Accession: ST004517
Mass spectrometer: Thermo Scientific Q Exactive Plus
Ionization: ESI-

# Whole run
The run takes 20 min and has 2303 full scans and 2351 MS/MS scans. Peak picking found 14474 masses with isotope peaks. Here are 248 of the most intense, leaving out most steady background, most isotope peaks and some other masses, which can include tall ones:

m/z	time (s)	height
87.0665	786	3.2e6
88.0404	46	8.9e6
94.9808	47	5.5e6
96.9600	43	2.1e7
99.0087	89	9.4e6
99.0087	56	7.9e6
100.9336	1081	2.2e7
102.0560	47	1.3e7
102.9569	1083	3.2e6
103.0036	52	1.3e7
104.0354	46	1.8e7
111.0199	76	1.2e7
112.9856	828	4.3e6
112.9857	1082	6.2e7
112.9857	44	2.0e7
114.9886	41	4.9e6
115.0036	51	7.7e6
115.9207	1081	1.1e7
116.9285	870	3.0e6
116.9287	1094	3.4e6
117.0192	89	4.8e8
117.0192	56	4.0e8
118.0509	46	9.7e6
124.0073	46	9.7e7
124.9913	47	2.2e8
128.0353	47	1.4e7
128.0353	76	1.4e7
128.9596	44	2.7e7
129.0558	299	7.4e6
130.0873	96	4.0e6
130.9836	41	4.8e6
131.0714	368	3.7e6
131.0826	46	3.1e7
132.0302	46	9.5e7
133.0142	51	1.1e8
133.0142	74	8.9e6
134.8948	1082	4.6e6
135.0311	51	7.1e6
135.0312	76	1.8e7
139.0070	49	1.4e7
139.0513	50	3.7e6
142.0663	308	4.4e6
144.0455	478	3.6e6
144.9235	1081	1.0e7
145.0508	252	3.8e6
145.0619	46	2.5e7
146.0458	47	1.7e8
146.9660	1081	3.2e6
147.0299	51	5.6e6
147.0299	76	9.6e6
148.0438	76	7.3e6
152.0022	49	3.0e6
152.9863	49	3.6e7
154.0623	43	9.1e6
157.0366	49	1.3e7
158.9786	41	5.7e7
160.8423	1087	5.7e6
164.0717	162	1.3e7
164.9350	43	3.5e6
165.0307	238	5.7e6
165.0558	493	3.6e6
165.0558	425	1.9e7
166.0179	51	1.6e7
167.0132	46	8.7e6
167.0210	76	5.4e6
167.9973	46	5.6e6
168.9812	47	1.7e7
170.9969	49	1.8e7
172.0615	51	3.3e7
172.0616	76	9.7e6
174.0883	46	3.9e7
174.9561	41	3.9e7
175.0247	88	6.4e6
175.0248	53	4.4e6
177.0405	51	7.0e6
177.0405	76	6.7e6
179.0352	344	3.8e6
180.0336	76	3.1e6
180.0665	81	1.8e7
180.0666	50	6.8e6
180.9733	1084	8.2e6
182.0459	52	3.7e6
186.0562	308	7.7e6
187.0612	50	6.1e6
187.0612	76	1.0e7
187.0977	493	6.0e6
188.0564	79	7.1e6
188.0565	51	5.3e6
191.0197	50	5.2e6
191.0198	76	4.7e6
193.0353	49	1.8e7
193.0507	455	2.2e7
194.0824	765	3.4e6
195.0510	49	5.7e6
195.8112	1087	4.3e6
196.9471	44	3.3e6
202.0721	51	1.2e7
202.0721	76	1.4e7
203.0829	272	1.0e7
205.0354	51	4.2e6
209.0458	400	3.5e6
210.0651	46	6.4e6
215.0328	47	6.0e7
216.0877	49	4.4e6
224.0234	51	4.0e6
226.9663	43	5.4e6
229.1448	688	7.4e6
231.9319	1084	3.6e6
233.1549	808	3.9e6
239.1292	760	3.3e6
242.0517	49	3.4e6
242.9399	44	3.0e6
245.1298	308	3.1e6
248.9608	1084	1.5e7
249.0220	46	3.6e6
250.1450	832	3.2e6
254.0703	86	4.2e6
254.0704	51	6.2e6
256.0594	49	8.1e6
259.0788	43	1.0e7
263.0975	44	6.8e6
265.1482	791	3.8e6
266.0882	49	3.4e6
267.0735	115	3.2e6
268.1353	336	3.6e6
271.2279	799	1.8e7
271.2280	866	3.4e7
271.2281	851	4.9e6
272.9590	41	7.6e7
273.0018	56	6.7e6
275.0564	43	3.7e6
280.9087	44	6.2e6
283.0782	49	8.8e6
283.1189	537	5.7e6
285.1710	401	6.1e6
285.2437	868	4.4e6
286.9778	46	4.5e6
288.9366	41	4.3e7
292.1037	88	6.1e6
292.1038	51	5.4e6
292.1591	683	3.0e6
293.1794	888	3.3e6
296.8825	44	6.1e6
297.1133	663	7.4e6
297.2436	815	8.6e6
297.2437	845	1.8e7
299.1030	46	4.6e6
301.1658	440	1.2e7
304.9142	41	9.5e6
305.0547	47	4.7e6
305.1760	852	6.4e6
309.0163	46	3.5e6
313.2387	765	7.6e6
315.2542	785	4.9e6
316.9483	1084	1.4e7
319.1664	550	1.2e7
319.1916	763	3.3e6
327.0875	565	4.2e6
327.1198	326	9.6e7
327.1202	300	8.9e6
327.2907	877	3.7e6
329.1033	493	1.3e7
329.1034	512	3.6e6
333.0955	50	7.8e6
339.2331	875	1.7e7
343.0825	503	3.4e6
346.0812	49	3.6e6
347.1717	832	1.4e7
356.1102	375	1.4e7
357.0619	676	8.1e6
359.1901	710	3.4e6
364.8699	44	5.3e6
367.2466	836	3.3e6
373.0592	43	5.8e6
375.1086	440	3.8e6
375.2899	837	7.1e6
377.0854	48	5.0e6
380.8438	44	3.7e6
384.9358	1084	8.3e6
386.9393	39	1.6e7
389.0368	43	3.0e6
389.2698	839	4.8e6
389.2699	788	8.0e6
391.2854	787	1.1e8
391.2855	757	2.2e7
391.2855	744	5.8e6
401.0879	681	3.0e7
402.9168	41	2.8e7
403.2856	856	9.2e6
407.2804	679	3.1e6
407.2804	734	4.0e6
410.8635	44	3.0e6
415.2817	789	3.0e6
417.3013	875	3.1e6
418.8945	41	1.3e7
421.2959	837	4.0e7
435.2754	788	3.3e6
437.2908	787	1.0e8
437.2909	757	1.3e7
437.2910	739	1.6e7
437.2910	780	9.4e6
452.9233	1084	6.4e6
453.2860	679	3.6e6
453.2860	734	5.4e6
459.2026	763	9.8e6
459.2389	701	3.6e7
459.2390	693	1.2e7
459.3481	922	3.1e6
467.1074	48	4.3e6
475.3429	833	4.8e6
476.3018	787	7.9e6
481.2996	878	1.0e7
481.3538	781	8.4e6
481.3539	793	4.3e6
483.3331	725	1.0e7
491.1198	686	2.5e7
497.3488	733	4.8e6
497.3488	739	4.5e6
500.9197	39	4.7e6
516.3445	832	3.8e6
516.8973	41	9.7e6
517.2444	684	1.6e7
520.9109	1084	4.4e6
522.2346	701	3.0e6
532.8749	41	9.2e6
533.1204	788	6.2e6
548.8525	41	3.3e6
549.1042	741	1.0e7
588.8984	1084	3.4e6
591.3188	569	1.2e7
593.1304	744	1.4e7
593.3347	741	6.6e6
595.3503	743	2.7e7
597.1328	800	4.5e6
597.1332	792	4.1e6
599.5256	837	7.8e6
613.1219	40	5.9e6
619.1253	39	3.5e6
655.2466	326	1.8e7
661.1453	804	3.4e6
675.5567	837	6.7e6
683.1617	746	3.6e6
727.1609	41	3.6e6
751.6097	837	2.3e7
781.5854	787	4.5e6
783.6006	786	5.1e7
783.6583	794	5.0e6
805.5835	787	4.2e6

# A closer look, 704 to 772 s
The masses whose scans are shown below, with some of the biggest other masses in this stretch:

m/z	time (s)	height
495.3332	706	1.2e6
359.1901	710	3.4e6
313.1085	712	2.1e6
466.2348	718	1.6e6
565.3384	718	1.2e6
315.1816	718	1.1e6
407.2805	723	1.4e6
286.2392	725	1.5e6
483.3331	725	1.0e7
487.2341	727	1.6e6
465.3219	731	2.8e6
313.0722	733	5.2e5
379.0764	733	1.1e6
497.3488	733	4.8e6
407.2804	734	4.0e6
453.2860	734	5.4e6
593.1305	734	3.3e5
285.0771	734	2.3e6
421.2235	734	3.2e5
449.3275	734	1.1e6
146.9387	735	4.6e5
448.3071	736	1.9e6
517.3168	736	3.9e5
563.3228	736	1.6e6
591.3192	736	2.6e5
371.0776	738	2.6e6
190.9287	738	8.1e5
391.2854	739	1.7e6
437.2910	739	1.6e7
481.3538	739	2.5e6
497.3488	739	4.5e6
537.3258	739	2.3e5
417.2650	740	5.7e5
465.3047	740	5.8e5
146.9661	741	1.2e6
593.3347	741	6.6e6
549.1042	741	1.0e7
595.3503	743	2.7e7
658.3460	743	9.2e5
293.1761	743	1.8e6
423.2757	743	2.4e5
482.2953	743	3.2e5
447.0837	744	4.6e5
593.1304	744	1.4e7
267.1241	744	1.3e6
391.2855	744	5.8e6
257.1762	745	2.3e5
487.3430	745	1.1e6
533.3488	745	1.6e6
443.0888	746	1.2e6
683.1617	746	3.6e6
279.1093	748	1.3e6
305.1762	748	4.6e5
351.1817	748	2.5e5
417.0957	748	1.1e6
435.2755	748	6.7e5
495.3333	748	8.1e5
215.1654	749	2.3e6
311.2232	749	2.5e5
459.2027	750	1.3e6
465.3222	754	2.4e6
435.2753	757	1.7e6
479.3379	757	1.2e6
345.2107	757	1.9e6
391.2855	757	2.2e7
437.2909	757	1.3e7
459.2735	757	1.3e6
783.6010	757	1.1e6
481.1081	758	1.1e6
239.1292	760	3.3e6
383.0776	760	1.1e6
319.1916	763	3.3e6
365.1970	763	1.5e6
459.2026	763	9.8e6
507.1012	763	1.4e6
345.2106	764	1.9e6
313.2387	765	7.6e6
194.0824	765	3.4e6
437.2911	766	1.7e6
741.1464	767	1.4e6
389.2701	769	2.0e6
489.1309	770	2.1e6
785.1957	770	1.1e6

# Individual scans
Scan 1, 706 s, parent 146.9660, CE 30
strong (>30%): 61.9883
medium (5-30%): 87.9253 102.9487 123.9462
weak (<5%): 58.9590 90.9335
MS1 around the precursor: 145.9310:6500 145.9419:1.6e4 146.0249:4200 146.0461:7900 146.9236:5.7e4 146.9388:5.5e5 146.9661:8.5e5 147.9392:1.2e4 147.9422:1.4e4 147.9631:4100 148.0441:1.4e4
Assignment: Reads as inorganic or metal-containing ion. This scan alone may not settle the call.

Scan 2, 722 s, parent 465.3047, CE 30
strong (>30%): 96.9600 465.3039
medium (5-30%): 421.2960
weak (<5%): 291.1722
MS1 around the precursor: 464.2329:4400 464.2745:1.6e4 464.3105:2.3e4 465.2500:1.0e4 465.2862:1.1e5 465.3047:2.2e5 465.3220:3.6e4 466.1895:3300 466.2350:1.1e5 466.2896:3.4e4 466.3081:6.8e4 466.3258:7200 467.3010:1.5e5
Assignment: [M-H]- of C27H46O4S; a weak lead is cholesterol sulfate, CC(C)CCCC(C)C1CCC2C3CC=C4CC(OS(=O)(=O)O)CCC4(C)C3CCC12C or something close to it. Likely class: Steroids and steroid derivatives.
Annotated peaks: 465.3039: precursor; 96.9600: HO4S-
Candidates for C27H46O4S [M-H]-, with the chance of each: cholesterol sulfate, CC(C)CCCC(C)C1CCC2C3CC=C4CC(OS(=O)(=O)O)CCC4(C)C3CCC12C, p=45%; 5a-cholest-7-en-3b-ol sulfate, CC(C)CCCC(C)C1CCC2C3=CCC4CC(OS(=O)(=O)O)CCC4(C)C3CCC21C, p=5%; CC(CCC(C)(C)C)C1CCC2C3CC=C4CC(OS(=O)(=O)O)CCC4(C)C3CCC12C, p=3%; not listed, p=47%

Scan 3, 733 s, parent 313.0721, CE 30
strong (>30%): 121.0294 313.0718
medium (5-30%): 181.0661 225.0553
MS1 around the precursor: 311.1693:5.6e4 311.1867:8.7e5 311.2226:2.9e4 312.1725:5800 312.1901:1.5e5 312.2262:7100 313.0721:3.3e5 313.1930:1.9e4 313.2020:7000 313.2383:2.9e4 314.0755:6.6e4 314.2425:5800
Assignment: C17H13O6-; most likely C17H14O6 as [M-H]-. No structure assigned.
Annotated peaks: 313.0718: precursor; 225.0553: C14H9O3- (loss of C3H4O3); 181.0661: C13H9O- (loss of C4H4O5); 121.0294: C7H5O2- (loss of C10H8O4)

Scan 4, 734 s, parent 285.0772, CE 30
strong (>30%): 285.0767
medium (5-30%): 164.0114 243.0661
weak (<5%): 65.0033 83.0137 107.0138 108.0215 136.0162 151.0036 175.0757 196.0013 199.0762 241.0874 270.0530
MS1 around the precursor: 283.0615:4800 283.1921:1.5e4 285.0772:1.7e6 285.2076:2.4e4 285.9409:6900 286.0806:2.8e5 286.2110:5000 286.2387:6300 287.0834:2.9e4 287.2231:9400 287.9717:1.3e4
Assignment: [M-H]-, C16H14O5, COc1ccc(C2CC(=O)c3c(O)cc(O)cc3O2)cc1, isosakuranetin [level 2]. (Flavonoids).
Annotated peaks: 285.0767: precursor; 270.0530: C15H10O5-•; 243.0661: C14H11O4- (loss of C2H2O); 241.0874: C15H13O3- (loss of CO2); 136.0162: C7H4O3-•; 83.0137: C4H3O2-

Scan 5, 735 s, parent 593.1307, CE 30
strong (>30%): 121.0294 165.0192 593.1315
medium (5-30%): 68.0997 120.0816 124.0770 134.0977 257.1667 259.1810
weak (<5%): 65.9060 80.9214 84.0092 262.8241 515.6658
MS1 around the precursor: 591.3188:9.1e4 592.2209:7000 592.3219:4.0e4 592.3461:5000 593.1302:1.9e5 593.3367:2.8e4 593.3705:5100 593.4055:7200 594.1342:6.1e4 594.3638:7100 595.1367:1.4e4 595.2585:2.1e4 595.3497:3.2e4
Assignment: C30H25O13-; most likely C30H26O13 as [M-H]-. No structure assigned. This scan alone may not settle the call.
Annotated peaks: 593.1315: precursor; 165.0192: C8H5O4-; 121.0294: C7H5O2-
Candidates for C30H26O13 [M-H]-, with the chance of each: O=C(O)c1ccc(C(=O)OCCOC(=O)c2ccc(C(=O)OCCOC(=O)c3ccc(C(=O)OCCO)cc3)cc2)cc1, p=24%; not listed, p=76%

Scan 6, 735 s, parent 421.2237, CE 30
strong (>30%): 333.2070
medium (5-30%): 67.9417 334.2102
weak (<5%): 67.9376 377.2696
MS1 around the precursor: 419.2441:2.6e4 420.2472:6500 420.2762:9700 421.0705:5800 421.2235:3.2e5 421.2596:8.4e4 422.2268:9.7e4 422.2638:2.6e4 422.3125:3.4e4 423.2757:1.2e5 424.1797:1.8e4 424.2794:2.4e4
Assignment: Tentative composition C23H33O7-.
Annotated peaks: 333.2070: C20H29O4- (loss of C3H4O3)

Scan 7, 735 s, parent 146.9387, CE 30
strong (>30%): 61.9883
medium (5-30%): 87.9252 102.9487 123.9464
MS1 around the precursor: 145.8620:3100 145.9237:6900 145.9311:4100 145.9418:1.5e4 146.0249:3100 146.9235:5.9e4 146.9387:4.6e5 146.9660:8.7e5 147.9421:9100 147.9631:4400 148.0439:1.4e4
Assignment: Reads as inorganic or metal-containing ion. This scan alone may not settle the call. The spectrum may be mixed.

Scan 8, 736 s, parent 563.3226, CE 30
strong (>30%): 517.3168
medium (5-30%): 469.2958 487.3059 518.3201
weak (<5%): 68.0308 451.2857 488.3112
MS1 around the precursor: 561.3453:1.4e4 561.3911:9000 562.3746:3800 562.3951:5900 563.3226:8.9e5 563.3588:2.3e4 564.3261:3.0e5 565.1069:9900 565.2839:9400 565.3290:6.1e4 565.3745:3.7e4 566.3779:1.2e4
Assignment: The ion is C31H47O9-.
Annotated peaks: 517.3168: C30H45O7- (loss of CH2O2); 487.3059: C29H43O6- (loss of C2H4O3); 469.2958: C29H41O5- (loss of C2H6O4)

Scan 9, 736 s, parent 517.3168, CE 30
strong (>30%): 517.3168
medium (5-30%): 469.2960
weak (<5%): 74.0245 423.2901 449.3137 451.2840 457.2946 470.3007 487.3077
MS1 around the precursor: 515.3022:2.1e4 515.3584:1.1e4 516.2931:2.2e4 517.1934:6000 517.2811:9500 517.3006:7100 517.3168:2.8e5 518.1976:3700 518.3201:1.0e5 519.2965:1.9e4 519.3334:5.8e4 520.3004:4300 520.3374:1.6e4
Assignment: C30H45O7-; most likely C30H46O7 as [M-H]-. No structure assigned.
Annotated peaks: 517.3168: precursor; 469.2960: C29H41O5- (loss of CH4O2); 457.2946: C28H41O5- (loss of C2H4O2); 451.2840: C29H39O4-; 423.2901: C28H39O3- (loss of C2H6O4)

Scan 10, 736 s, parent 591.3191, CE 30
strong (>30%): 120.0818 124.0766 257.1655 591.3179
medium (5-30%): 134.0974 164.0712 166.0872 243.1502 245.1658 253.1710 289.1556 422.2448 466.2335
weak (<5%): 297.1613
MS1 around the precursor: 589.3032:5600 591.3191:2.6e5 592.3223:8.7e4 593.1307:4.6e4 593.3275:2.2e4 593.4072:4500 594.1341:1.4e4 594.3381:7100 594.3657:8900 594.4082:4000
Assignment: The ion is C33H43N4O6-. Likely class: Tetrapyrroles and derivatives.
Annotated peaks: 591.3179: precursor; 466.2335: C26H32N3O5- (loss of C7H11NO); 422.2448: C25H32N3O3- (loss of C8H11NO3); 297.1613: C18H21N2O2-; 289.1556: C16H21N2O3-; 257.1655: C16H21N2O-; 253.1710: C17H21N2-; 245.1658: C15H21N2O-; 243.1502: C15H19N2O-; 166.0872: C9H12NO2-; 164.0712: C9H10NO2-; 134.0974: C9H12N-; 124.0766: C7H10NO-; 120.0818: C8H10N-

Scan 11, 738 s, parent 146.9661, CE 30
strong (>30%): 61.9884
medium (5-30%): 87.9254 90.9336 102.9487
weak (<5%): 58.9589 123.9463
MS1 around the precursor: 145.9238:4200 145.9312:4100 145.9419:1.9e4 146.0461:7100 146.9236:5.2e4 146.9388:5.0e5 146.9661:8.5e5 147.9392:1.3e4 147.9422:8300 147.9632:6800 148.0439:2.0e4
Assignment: Reads as inorganic or metal-containing ion. This scan alone may not settle the call.

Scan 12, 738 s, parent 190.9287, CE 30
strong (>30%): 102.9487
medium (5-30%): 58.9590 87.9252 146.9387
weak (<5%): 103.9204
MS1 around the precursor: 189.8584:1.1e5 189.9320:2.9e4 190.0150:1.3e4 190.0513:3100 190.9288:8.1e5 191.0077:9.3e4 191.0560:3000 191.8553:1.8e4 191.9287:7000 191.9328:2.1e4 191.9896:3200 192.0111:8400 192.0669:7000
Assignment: Reads as inorganic or metal-containing ion.

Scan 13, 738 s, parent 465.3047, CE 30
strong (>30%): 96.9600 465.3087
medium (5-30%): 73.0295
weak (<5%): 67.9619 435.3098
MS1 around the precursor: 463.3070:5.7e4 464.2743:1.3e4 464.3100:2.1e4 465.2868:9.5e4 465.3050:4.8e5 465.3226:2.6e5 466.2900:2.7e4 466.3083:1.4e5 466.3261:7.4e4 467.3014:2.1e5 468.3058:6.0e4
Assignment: Formula candidates: C27H45O4S-, score 0.74. If right, neutral C27H46O4S, [M-H]-. Assuming C27H45O4S-: peaks explained: 96.9600 HO4S-, 73.0295 C3H5O2-.

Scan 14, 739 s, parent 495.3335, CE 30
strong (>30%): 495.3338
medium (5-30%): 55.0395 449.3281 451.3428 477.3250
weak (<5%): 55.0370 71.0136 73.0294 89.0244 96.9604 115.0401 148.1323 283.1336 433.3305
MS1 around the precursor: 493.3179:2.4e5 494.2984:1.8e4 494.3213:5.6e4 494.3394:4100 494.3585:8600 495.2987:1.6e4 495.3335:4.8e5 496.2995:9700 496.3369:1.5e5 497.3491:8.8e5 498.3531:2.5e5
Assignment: Tentative composition C28H47O7-.
Annotated peaks: 495.3338: precursor; 451.3428: C27H47O5- (loss of CO2); 449.3281: C27H45O5- (loss of CH2O2); 433.3305: C27H45O4- (loss of CH2O3); 115.0401: C5H7O3-; 89.0244: C3H5O3-; 73.0294: C3H5O2-; 71.0136: C3H3O2-

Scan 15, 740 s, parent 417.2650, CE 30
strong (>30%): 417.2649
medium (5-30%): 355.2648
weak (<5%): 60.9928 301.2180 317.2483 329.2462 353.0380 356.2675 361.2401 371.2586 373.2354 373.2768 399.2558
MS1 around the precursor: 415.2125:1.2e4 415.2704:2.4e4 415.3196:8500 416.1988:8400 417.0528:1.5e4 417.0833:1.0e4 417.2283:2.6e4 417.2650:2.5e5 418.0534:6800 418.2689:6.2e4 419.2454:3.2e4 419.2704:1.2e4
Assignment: The ion is C25H37O5-. This scan alone may not settle the call.
Annotated peaks: 417.2649: precursor; 371.2586: C24H35O3- (loss of CH2O2); 355.2648: C24H35O2- (loss of CH2O3); 317.2483: C21H33O2- (loss of C4H4O3); 301.2180: C20H29O2- (loss of C5H8O3); 60.9928: CHO3-

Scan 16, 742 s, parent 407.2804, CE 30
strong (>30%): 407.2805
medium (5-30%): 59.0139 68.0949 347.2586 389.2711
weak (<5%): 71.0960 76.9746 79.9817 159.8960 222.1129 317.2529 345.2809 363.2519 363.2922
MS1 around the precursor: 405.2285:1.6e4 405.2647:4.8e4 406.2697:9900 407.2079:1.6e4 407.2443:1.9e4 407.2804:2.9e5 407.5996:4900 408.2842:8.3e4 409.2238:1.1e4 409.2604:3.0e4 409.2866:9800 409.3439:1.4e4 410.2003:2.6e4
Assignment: The ion is C24H39O5-.
Annotated peaks: 407.2805: precursor; 347.2586: C22H35O3- (loss of C2H4O2); 59.0139: C2H3O2-

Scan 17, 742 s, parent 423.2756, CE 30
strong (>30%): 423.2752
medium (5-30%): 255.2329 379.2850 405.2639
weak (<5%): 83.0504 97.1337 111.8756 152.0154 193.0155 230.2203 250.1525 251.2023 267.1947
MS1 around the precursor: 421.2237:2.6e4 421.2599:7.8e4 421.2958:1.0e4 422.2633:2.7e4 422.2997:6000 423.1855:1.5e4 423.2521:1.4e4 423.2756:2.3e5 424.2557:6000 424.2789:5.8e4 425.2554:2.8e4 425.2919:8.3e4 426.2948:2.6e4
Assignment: The ion is C24H39O6-.
Annotated peaks: 423.2752: precursor; 405.2639: C24H37O5- (loss of H2O); 379.2850: C23H39O4- (loss of CO2); 255.2329: C16H31O2- (loss of C8H8O4); 251.2023: C16H27O2- (loss of C8H12O4); 83.0504: C5H7O-

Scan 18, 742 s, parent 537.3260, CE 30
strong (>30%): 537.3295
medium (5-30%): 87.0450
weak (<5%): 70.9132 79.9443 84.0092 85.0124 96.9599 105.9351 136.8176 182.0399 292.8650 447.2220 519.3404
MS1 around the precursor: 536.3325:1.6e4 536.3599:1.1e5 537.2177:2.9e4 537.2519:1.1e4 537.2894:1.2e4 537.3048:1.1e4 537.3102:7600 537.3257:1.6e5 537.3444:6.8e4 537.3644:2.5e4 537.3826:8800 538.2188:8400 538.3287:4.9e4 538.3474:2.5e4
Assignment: Unknown. The spectrum may be mixed.

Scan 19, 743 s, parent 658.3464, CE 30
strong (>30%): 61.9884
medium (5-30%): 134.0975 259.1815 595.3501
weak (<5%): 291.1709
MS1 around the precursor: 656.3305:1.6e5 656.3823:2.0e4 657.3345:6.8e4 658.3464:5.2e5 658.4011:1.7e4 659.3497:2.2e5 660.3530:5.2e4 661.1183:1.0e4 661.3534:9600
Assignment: Unassigned.

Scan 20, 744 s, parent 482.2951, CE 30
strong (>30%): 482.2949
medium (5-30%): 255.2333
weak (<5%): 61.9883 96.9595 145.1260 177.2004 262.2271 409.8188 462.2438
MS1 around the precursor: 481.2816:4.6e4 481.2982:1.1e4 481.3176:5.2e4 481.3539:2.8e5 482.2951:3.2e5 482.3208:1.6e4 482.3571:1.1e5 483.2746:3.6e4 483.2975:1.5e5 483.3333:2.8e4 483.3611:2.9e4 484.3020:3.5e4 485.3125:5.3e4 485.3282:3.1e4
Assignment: Formula candidates: C26H44NO5S-, score 0.62. Assuming C26H44NO5S-: assigned product ions: 255.2333 C16H31O2-, 96.9595 HO4S-.

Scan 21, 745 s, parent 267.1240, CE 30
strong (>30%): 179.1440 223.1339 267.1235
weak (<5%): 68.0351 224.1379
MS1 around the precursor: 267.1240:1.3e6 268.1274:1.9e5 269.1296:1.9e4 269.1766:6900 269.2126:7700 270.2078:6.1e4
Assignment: C14H19O5-; most likely C14H20O5 as [M-H]-. No structure assigned.
Annotated peaks: 267.1235: precursor; 223.1339: C13H19O3- (loss of CO2); 179.1440: C12H19O- (loss of C2O4)
Candidates for C14H20O5 [M-H]-, with the chance of each: CCCCCc1oc(CCC(=O)O)c(C(=O)O)c1C, p=45%; 2-(2-carboxyethyl)-4,5-dipropylfuran-3-carboxylic acid, CCCc1oc(CCC(=O)O)c(C(=O)O)c1CCC, p=4%; not listed, p=51%

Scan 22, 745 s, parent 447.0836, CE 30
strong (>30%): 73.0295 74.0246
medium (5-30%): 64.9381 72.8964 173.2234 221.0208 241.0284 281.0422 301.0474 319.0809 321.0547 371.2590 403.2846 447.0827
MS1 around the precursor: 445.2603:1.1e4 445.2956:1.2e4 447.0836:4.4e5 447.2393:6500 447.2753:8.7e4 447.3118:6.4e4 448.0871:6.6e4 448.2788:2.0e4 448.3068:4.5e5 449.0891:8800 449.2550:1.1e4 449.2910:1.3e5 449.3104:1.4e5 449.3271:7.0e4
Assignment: Not annotated.

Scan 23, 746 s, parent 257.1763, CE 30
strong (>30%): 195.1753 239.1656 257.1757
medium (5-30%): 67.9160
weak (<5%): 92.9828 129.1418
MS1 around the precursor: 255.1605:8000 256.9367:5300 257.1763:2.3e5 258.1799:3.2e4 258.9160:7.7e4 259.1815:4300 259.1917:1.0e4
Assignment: [M-H]- of C14H26O4; a weak lead is Tetradecanedioic acid, O=C(O)CCCCCCCCCCCCC(=O)O or something close to it. Likely class: Fatty Acyls.
Annotated peaks: 257.1757: precursor; 239.1656: C14H23O3- (loss of H2O); 195.1753: C13H23O- (loss of CH2O3)
Candidates for C14H26O4 [M-H]-, with the chance of each: Tetradecanedioic acid, O=C(O)CCCCCCCCCCCCC(=O)O, p=35%; 3,8-dimethyldodecanedioic acid, CC(CCCCC(C)CC(=O)O)CCCC(=O)O, p=5%; not listed, p=60%

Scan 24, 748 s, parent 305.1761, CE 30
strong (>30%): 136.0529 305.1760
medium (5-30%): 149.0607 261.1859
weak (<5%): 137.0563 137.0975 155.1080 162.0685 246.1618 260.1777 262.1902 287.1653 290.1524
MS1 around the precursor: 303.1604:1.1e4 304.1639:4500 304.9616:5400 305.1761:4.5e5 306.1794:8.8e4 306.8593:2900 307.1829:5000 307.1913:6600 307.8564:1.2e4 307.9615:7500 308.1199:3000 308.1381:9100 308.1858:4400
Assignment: The ion is C18H25O4-.
Annotated peaks: 305.1760: precursor; 261.1859: C17H25O2- (loss of CO2); 155.1080: C9H15O2- (loss of C9H10O2); 149.0607: C9H9O2- (loss of C9H16O2); 136.0529: C8H8O2-•

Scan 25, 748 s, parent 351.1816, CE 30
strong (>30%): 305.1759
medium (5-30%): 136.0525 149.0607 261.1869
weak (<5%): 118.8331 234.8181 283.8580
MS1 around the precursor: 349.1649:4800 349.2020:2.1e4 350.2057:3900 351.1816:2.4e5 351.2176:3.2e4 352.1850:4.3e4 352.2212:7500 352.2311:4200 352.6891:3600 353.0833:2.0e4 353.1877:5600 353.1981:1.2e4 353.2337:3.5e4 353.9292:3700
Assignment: The ion is C19H27O6-.
Annotated peaks: 305.1759: C18H25O4- (loss of CH2O2); 149.0607: C9H9O2-; 136.0525: C8H8O2-•

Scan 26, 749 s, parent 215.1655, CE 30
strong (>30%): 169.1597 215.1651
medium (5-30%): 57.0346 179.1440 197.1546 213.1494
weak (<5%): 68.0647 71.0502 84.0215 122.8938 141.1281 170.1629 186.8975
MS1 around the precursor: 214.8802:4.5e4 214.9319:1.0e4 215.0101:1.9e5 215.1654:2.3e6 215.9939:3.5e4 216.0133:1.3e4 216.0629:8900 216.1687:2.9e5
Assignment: The ion is C12H23O3-.
Annotated peaks: 215.1651: precursor; 197.1546: C12H21O2- (loss of H2O); 179.1440: C12H19O- (loss of 2 H2O); 169.1597: C11H21O- (loss of CH2O2); 71.0502: C4H7O- (loss of C8H16O2); 57.0346: C3H5O- (loss of C9H18O2)

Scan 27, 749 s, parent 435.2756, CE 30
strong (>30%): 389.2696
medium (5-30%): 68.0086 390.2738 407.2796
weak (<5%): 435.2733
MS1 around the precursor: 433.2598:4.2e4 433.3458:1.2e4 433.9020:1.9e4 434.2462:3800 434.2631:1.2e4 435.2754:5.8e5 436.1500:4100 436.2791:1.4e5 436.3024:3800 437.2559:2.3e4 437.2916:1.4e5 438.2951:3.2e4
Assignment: The ion is C25H39O6-. Likely class: Steroids and steroid derivatives.
Annotated peaks: 435.2733: precursor; 407.2796: C24H39O5- (loss of CO); 389.2696: C24H37O4- (loss of CH2O2)

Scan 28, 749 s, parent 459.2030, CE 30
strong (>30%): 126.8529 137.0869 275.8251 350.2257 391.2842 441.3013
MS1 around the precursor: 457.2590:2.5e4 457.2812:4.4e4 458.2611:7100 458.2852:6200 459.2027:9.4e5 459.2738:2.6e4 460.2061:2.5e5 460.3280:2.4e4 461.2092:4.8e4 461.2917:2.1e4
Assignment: Tentative composition C25H31O8-. This scan alone may not settle the call. Some main peaks are unassigned, so the spectrum may be mixed.

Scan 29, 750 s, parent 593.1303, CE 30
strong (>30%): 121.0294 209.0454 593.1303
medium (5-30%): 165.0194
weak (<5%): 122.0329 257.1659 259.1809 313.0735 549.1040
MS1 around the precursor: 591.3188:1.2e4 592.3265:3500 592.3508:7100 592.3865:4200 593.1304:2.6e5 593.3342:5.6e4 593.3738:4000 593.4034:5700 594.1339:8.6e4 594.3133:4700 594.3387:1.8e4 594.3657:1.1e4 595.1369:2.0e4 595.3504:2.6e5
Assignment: C30H25O13-; most likely C30H26O13 as [M-H]-. No structure assigned.
Annotated peaks: 593.1303: precursor; 209.0454: C10H9O5-; 165.0194: C8H5O4-; 121.0294: C7H5O2-
Candidates for C30H26O13 [M-H]-, with the chance of each: O=C(O)c1ccc(C(=O)OCCOC(=O)c2ccc(C(=O)OCCOC(=O)c3ccc(C(=O)OCCO)cc3)cc2)cc1, p=29%; not listed, p=71%

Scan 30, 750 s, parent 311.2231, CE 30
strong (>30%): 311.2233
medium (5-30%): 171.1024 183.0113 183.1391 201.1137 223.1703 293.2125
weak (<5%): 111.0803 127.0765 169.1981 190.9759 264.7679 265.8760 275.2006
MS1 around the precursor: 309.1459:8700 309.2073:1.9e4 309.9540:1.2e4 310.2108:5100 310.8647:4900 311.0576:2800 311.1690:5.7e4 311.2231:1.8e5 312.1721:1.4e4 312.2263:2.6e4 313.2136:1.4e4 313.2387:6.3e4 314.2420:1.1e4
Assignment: A weak lead: FA 18:2;O2, C18H32O4, [M-H]-.
Annotated peaks: 311.2233: precursor; 293.2125: C18H29O3- (loss of H2O); 275.2006: C18H27O2- (loss of 2 H2O); 223.1703: C14H23O2- (loss of C4H8O2); 201.1137: C10H17O4- (loss of C8H14); 183.1391: C11H19O2- (loss of C7H12O2); 171.1024: C9H15O3- (loss of C9H16O); 127.0765: C7H11O2- (loss of C11H20O2)

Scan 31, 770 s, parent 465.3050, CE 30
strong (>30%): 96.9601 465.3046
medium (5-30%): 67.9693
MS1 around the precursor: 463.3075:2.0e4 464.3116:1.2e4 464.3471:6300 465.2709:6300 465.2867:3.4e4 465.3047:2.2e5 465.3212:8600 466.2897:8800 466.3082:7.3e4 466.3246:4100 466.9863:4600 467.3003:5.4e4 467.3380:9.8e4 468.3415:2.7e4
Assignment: [M-H]- of C27H46O4S; best candidate, uncertain: cholesterol sulfate, CC(C)CCCC(C)C1CCC2C3CC=C4CC(OS(=O)(=O)O)CCC4(C)C3CCC12C. Likely class: Steroids and steroid derivatives.
Annotated peaks: 465.3046: precursor; 96.9601: HO4S-
Candidates for C27H46O4S [M-H]-, with the chance of each: cholesterol sulfate, CC(C)CCCC(C)C1CCC2C3CC=C4CC(OS(=O)(=O)O)CCC4(C)C3CCC12C, p=53%; 5a-cholest-7-en-3b-ol sulfate, CC(C)CCCC(C)C1CCC2C3=CCC4CC(OS(=O)(=O)O)CCC4(C)C3CCC21C, p=4%; not listed, p=43%

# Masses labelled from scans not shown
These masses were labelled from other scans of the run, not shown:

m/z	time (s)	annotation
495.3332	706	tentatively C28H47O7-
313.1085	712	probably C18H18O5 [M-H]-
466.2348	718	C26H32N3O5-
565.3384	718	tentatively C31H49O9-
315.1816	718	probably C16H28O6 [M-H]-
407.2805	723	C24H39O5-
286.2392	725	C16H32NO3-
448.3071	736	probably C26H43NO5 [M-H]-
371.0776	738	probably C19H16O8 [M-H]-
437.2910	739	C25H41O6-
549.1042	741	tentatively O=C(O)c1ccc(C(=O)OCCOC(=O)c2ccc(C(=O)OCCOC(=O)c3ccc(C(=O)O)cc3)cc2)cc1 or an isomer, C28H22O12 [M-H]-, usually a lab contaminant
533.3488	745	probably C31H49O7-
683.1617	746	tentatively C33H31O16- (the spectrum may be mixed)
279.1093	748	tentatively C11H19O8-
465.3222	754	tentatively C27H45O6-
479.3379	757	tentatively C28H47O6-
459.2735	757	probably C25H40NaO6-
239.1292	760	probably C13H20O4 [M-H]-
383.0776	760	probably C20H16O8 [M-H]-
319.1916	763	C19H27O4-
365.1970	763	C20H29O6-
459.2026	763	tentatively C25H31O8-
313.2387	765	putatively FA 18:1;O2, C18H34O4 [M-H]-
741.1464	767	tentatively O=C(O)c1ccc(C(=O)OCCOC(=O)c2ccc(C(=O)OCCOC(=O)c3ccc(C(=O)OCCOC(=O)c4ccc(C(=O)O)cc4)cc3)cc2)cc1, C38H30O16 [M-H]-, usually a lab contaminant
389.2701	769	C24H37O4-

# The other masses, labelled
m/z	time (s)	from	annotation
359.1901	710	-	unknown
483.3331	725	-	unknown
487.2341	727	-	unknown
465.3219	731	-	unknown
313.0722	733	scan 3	probably C17H14O6 [M-H]-
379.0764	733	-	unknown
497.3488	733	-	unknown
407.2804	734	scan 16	C24H39O5-
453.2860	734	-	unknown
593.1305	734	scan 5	probably C30H26O13 [M-H]-
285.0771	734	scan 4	putatively isosakuranetin, C16H14O5 [M-H]-
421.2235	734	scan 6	tentatively C23H33O7-
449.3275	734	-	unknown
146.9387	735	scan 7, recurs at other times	probably an inorganic or metal-containing ion (perhaps background, or a peak's tail)
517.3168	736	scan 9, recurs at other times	probably C30H46O7 [M-H]- (perhaps background, or a peak's tail)
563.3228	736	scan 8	C31H47O9-
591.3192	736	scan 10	C33H43N4O6-
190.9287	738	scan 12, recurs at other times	probably an inorganic or metal-containing ion (perhaps background, or a peak's tail)
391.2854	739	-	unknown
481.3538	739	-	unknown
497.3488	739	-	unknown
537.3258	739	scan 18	unknown
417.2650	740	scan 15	probably C25H37O5-
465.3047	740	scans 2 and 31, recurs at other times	tentatively cholesterol sulfate or an isomer, C27H46O4S [M-H]- (perhaps background, or a peak's tail)
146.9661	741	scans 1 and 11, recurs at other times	probably an inorganic or metal-containing ion (perhaps background, or a peak's tail)
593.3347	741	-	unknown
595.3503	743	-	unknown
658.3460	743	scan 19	unknown
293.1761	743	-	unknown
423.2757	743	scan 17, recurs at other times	C24H39O6- (perhaps background, or a peak's tail)
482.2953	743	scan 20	unknown
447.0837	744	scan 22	unknown
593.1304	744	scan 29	probably C30H26O13 [M-H]-
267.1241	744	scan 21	probably C14H20O5 [M-H]-
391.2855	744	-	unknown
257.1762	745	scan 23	tentatively Tetradecanedioic acid or an isomer, C14H26O4 [M-H]-
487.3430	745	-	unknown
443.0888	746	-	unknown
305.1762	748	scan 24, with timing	C18H25O4-, probably an in-source fragment of the molecule that gives 351.1817 (C19H27O6-)
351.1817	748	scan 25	C19H27O6-
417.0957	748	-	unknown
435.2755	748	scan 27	C25H39O6-
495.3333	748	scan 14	tentatively C28H47O7-
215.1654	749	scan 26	C12H23O3-
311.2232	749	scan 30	tentatively FA 18:2;O2, C18H32O4 [M-H]-
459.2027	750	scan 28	tentatively C25H31O8- (the spectrum may be mixed)
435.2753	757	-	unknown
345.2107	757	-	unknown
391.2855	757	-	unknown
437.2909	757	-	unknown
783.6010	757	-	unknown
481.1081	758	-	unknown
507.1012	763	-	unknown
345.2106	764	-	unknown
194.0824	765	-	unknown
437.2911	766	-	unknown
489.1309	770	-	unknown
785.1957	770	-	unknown